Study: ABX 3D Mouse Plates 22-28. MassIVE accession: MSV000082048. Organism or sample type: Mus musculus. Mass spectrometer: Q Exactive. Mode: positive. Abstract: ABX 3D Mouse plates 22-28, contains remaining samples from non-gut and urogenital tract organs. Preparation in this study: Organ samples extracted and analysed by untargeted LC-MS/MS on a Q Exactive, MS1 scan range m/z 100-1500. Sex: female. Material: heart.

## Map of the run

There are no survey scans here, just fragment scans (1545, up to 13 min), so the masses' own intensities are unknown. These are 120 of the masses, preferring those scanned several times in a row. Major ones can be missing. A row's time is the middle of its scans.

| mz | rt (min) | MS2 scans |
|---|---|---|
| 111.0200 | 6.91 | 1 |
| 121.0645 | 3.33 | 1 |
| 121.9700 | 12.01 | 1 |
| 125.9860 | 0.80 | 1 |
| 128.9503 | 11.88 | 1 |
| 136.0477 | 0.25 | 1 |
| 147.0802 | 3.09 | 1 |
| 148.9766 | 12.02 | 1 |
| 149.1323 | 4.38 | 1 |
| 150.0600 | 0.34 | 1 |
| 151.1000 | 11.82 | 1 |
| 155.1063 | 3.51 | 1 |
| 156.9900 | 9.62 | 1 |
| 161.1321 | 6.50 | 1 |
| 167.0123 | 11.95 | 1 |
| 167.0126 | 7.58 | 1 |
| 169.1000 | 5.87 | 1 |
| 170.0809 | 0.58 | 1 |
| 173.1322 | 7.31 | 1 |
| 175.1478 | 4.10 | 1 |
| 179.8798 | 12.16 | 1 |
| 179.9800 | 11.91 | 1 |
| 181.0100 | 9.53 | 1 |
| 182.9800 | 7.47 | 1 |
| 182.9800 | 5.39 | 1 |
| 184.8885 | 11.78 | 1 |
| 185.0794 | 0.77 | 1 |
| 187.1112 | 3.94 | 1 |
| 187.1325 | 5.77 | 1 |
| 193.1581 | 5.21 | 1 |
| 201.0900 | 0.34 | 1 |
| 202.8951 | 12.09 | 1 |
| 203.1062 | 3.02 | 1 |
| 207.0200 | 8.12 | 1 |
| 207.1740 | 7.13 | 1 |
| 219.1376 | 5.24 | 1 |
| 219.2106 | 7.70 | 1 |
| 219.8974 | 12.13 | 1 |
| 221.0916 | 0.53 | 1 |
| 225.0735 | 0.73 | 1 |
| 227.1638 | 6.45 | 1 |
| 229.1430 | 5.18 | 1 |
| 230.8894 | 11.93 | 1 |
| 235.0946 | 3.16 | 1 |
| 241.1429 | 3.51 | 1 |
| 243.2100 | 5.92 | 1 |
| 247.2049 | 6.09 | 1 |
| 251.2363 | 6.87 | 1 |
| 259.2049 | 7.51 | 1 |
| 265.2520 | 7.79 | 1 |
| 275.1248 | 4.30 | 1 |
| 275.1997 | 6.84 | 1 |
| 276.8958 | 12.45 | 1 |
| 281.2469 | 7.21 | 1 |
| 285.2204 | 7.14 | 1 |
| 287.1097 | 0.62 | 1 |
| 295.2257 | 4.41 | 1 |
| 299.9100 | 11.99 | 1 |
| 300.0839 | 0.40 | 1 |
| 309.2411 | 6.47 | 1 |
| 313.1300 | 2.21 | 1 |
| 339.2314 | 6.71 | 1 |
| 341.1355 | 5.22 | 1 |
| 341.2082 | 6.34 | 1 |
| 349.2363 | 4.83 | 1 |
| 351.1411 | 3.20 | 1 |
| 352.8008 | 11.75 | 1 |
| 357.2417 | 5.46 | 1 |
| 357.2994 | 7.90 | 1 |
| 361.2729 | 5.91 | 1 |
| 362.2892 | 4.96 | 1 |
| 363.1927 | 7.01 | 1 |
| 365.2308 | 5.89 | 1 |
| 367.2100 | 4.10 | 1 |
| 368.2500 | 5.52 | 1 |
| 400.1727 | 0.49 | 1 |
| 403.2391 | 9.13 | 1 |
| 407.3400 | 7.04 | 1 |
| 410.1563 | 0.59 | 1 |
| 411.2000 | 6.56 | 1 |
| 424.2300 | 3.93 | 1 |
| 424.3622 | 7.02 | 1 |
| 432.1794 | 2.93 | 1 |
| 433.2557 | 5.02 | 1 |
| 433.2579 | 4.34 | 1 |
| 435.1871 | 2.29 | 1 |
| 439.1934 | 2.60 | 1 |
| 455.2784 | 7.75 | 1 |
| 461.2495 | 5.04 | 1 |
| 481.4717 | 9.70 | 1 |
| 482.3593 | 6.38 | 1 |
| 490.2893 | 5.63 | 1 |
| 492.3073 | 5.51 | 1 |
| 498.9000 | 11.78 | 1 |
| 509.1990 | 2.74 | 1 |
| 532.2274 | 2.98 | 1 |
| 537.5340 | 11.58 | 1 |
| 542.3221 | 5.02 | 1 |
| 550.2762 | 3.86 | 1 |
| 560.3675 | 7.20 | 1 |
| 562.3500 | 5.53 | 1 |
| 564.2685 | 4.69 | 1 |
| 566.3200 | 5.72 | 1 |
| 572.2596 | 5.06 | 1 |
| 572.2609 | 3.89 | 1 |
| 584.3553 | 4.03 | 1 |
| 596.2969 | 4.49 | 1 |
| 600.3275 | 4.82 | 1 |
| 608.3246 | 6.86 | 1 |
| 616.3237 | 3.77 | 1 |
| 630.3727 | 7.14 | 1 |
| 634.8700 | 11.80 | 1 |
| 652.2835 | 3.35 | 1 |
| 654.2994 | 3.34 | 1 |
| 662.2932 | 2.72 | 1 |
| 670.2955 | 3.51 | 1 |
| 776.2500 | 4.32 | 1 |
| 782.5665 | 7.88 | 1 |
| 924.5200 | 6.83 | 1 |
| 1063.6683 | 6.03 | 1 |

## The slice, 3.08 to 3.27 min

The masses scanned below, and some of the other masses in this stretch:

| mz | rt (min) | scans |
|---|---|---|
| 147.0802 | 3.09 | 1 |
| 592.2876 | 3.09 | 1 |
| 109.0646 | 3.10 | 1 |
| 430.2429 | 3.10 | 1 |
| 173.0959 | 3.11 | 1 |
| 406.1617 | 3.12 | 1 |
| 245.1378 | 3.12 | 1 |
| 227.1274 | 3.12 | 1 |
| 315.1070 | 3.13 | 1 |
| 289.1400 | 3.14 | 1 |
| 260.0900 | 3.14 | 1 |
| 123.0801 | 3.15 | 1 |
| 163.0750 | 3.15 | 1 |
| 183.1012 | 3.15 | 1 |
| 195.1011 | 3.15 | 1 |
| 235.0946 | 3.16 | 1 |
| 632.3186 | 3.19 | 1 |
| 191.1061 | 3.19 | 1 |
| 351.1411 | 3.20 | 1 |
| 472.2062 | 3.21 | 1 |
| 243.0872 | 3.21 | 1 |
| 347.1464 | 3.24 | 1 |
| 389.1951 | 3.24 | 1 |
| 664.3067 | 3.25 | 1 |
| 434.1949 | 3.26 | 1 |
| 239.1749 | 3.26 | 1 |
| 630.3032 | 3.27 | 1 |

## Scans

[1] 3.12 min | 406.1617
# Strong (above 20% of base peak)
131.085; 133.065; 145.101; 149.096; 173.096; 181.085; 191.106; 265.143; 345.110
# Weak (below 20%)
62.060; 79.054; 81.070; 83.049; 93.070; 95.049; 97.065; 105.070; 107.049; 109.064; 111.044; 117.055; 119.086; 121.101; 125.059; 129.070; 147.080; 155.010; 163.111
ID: Ranked ion formulas (unconfirmed): C18H29ClNO7+, score 0.14; C17H29NO8P+, score 0.14; C22H25NNaO5+, score 0.11. Losses from the precursor: C2H8NO4P to 265.143. Fragments with one fitting formula: 149.096 C10H13O+, 145.101 C11H13+, 131.085 C10H11+, 105.070 C8H9+, 95.049 C6H7O+.

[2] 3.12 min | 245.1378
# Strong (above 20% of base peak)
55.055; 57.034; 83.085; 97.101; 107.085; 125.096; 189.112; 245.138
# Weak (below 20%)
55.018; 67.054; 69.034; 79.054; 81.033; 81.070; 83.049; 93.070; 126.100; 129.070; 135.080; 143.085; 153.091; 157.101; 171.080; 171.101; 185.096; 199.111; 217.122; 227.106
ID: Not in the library, but it fragments like Diethyl 2-methyl-3-oxosuccinate (CCOC(=O)C(=O)C(C)C(=O)OCC) offset by +42.0470 = +C3H6. (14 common, 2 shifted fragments) Formula C12H20O5, [M+H]+. The scaffold is a hypothesis.

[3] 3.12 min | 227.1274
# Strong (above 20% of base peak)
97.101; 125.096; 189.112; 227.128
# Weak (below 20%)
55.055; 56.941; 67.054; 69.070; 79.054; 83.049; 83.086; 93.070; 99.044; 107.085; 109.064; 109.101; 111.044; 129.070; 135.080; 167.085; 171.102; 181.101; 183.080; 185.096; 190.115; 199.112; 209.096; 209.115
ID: Elutes with scan 2, and together they fit one molecule, C12H20O5, as [M+H]+ there and [M+H-H2O]+ here. The ion is then C12H19O4+.

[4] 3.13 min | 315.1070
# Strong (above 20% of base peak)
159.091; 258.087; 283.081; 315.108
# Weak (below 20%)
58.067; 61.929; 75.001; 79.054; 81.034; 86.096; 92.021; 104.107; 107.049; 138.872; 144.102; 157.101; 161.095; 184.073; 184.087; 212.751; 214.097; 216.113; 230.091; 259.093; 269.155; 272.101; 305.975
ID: Likely formula C15H14N4O4 ([M+H]+, ion C15H15N4O4+). (p = 0.92) Likely class: Pteridines and derivatives.

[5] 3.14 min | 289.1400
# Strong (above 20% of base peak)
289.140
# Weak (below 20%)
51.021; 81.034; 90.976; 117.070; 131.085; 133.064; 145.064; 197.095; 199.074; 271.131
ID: Best ion formula, uncertain: C15H22NaO4+. (p = 0.76)

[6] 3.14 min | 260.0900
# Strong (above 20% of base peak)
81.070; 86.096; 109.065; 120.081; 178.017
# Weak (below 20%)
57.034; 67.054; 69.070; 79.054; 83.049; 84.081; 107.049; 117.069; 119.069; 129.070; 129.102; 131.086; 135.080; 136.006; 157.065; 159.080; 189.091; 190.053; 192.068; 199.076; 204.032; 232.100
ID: Fragments with one fitting formula: 129.102 C6H13N2O+, 120.081 C8H10N+, 109.065 C7H9O+, 86.096 C5H12N+, 81.070 C6H9+. Commonly read as 120.081 (phenylalanine immonium), 86.096 (leucine or isoleucine immonium), though other structures fit.

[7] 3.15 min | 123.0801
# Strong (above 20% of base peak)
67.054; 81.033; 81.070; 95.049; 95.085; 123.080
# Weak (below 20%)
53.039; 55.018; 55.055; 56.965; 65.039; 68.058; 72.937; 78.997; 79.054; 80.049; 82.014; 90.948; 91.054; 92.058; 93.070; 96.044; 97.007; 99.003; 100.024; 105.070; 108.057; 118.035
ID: Ion formula C8H11O+; adduct and structure open. (p = 1.00)

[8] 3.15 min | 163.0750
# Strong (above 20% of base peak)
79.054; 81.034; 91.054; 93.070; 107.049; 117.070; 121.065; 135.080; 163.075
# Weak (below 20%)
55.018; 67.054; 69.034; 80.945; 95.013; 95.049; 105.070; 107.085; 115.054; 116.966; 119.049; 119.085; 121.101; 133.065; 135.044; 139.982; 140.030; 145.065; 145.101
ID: Ion formula C10H11O2+; adduct and structure open. (p = 1.00)

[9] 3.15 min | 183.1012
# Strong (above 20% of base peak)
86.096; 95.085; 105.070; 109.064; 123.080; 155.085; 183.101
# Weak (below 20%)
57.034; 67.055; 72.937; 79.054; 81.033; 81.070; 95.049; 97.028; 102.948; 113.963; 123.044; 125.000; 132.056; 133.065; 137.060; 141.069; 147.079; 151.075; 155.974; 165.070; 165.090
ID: Losses from the precursor: H2O to 165.090, CH4O to 151.075, C2H4O2 to 123.080. Fragments with one fitting formula: 123.080 C8H11O+, 109.064 C7H9O+, 105.070 C8H9+, 95.085 C7H11+, 81.070 C6H9+.

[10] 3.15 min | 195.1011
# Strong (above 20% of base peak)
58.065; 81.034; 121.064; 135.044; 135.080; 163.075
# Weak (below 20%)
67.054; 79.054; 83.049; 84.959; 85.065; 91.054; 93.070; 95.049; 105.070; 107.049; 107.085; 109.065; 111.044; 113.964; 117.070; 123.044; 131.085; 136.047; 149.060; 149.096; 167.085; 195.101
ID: Ion formula C11H15O3+; adduct and structure open. (p = 0.99)

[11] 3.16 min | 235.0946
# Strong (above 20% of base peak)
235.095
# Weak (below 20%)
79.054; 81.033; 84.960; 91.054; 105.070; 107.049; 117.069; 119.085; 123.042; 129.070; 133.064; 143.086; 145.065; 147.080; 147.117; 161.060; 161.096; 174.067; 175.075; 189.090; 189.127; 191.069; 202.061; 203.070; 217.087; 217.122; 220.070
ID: Best ion formula, uncertain: C11H16NaO4+. A better scan would help confirm this. (p = 0.70)

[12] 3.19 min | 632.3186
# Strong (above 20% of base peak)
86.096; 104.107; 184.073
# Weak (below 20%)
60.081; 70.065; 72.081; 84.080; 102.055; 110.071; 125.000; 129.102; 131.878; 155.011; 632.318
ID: Best ion formula, uncertain: C30H51NO11P+. This ion alone may not settle the call. (p = 0.51)

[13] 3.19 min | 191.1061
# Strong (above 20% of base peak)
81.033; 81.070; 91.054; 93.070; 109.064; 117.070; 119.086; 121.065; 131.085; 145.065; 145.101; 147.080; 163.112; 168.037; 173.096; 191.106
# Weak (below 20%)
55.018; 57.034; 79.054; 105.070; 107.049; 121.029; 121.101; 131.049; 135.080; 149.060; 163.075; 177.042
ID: Ion formula C12H15O2+; adduct and structure open. (p = 1.00)

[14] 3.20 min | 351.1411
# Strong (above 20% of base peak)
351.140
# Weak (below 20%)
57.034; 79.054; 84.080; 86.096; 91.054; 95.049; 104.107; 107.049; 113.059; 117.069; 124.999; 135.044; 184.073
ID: Fragments with one fitting formula: 113.059 C6H9O2+, 104.107 C5H14NO+, 86.096 C5H12N+, 79.054 C6H7+, 57.034 C3H5O+. Commonly read as 104.107 (choline), though other structures fit.

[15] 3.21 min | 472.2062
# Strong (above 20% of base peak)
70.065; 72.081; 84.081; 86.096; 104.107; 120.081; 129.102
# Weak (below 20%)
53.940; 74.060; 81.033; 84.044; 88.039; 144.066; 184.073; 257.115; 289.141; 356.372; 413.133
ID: Ranked ion formulas (unconfirmed): C24H30N3O7+, score 0.37. Fragments with one fitting formula: 104.107 C5H14NO+, 86.096 C5H12N+, 84.081 C5H10N+, 72.081 C4H10N+, 70.065 C4H8N+. Commonly read as 104.107 (choline), 84.081 (lysine or pipecolate immonium), 70.065 (proline immonium), though other structures fit.

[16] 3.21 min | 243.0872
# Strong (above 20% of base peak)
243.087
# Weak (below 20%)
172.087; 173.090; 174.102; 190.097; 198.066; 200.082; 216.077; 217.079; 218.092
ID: Putatively lumichrome (C12H10N4O2, [M+H]+): Cc1cc2nc3[nH]c(=O)[nH]c(=O)c3nc2cc1C. Compound class: Organoheterocyclic compounds / Pteridines and derivatives.

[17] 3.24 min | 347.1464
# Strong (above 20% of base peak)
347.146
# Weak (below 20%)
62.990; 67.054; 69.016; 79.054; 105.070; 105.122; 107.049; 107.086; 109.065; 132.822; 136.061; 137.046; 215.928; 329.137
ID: Losses from the precursor: H2O to 329.137. Fragments with one fitting formula: 136.061 C5H6N5+, 109.065 C7H9O+, 107.086 C8H11+, 107.049 C7H7O+, 79.054 C6H7+. Commonly read as 136.061 (protonated adenine), though other structures fit.

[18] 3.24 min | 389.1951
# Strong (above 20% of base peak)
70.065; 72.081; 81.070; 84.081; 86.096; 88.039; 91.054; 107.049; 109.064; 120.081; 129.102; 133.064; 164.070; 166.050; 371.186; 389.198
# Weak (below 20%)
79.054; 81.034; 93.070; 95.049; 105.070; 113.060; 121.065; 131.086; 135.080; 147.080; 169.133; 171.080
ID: Ranked ion formulas (unconfirmed): C15H29N6O4S+, score 0.32. Fragments with one fitting formula: 129.102 C6H13N2O+, 86.096 C5H12N+, 84.081 C5H10N+, 72.081 C4H10N+, 70.065 C4H8N+. Commonly read as 86.096 (leucine or isoleucine immonium), 84.081 (lysine or pipecolate immonium), 70.065 (proline immonium), though other structures fit.

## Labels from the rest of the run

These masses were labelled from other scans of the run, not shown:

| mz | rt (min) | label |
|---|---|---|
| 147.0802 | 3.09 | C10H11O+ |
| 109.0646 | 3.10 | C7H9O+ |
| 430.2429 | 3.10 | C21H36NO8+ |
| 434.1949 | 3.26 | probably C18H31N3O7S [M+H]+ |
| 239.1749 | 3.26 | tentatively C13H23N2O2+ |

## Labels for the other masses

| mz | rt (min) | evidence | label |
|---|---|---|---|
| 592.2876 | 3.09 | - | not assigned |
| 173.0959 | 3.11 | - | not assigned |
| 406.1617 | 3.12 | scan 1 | not assigned |
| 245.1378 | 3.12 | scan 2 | probably C12H20O5 [M+H]+ |
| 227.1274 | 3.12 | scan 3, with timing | probably [M+H-H2O]+ of the molecule that gives 245.1378 (C12H20O5) |
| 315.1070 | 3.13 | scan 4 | probably C15H14N4O4 [M+H]+ |
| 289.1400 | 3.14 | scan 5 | tentatively C15H22NaO4+ |
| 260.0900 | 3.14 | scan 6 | not assigned |
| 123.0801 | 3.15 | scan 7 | C8H11O+ |
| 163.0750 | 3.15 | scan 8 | C10H11O2+ |
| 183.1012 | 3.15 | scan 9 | not assigned |
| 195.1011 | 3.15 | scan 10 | C11H15O3+ |
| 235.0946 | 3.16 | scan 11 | tentatively C11H16NaO4+ |
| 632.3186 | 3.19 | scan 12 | tentatively C30H51NO11P+ |
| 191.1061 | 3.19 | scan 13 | C12H15O2+ |
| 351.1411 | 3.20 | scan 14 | not assigned |
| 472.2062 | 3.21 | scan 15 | not assigned |
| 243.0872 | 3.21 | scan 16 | putatively lumichrome, C12H10N4O2 [M+H]+ |
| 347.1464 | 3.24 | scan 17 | not assigned |
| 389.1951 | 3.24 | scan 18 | not assigned |
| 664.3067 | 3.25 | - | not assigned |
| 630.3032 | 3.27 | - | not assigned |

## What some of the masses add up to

- At 3.12 min, 2 masses probably come from one molecule, C12H20O5: 245.1378 [M+H]+ and 227.1274 [M+H-H2O]+.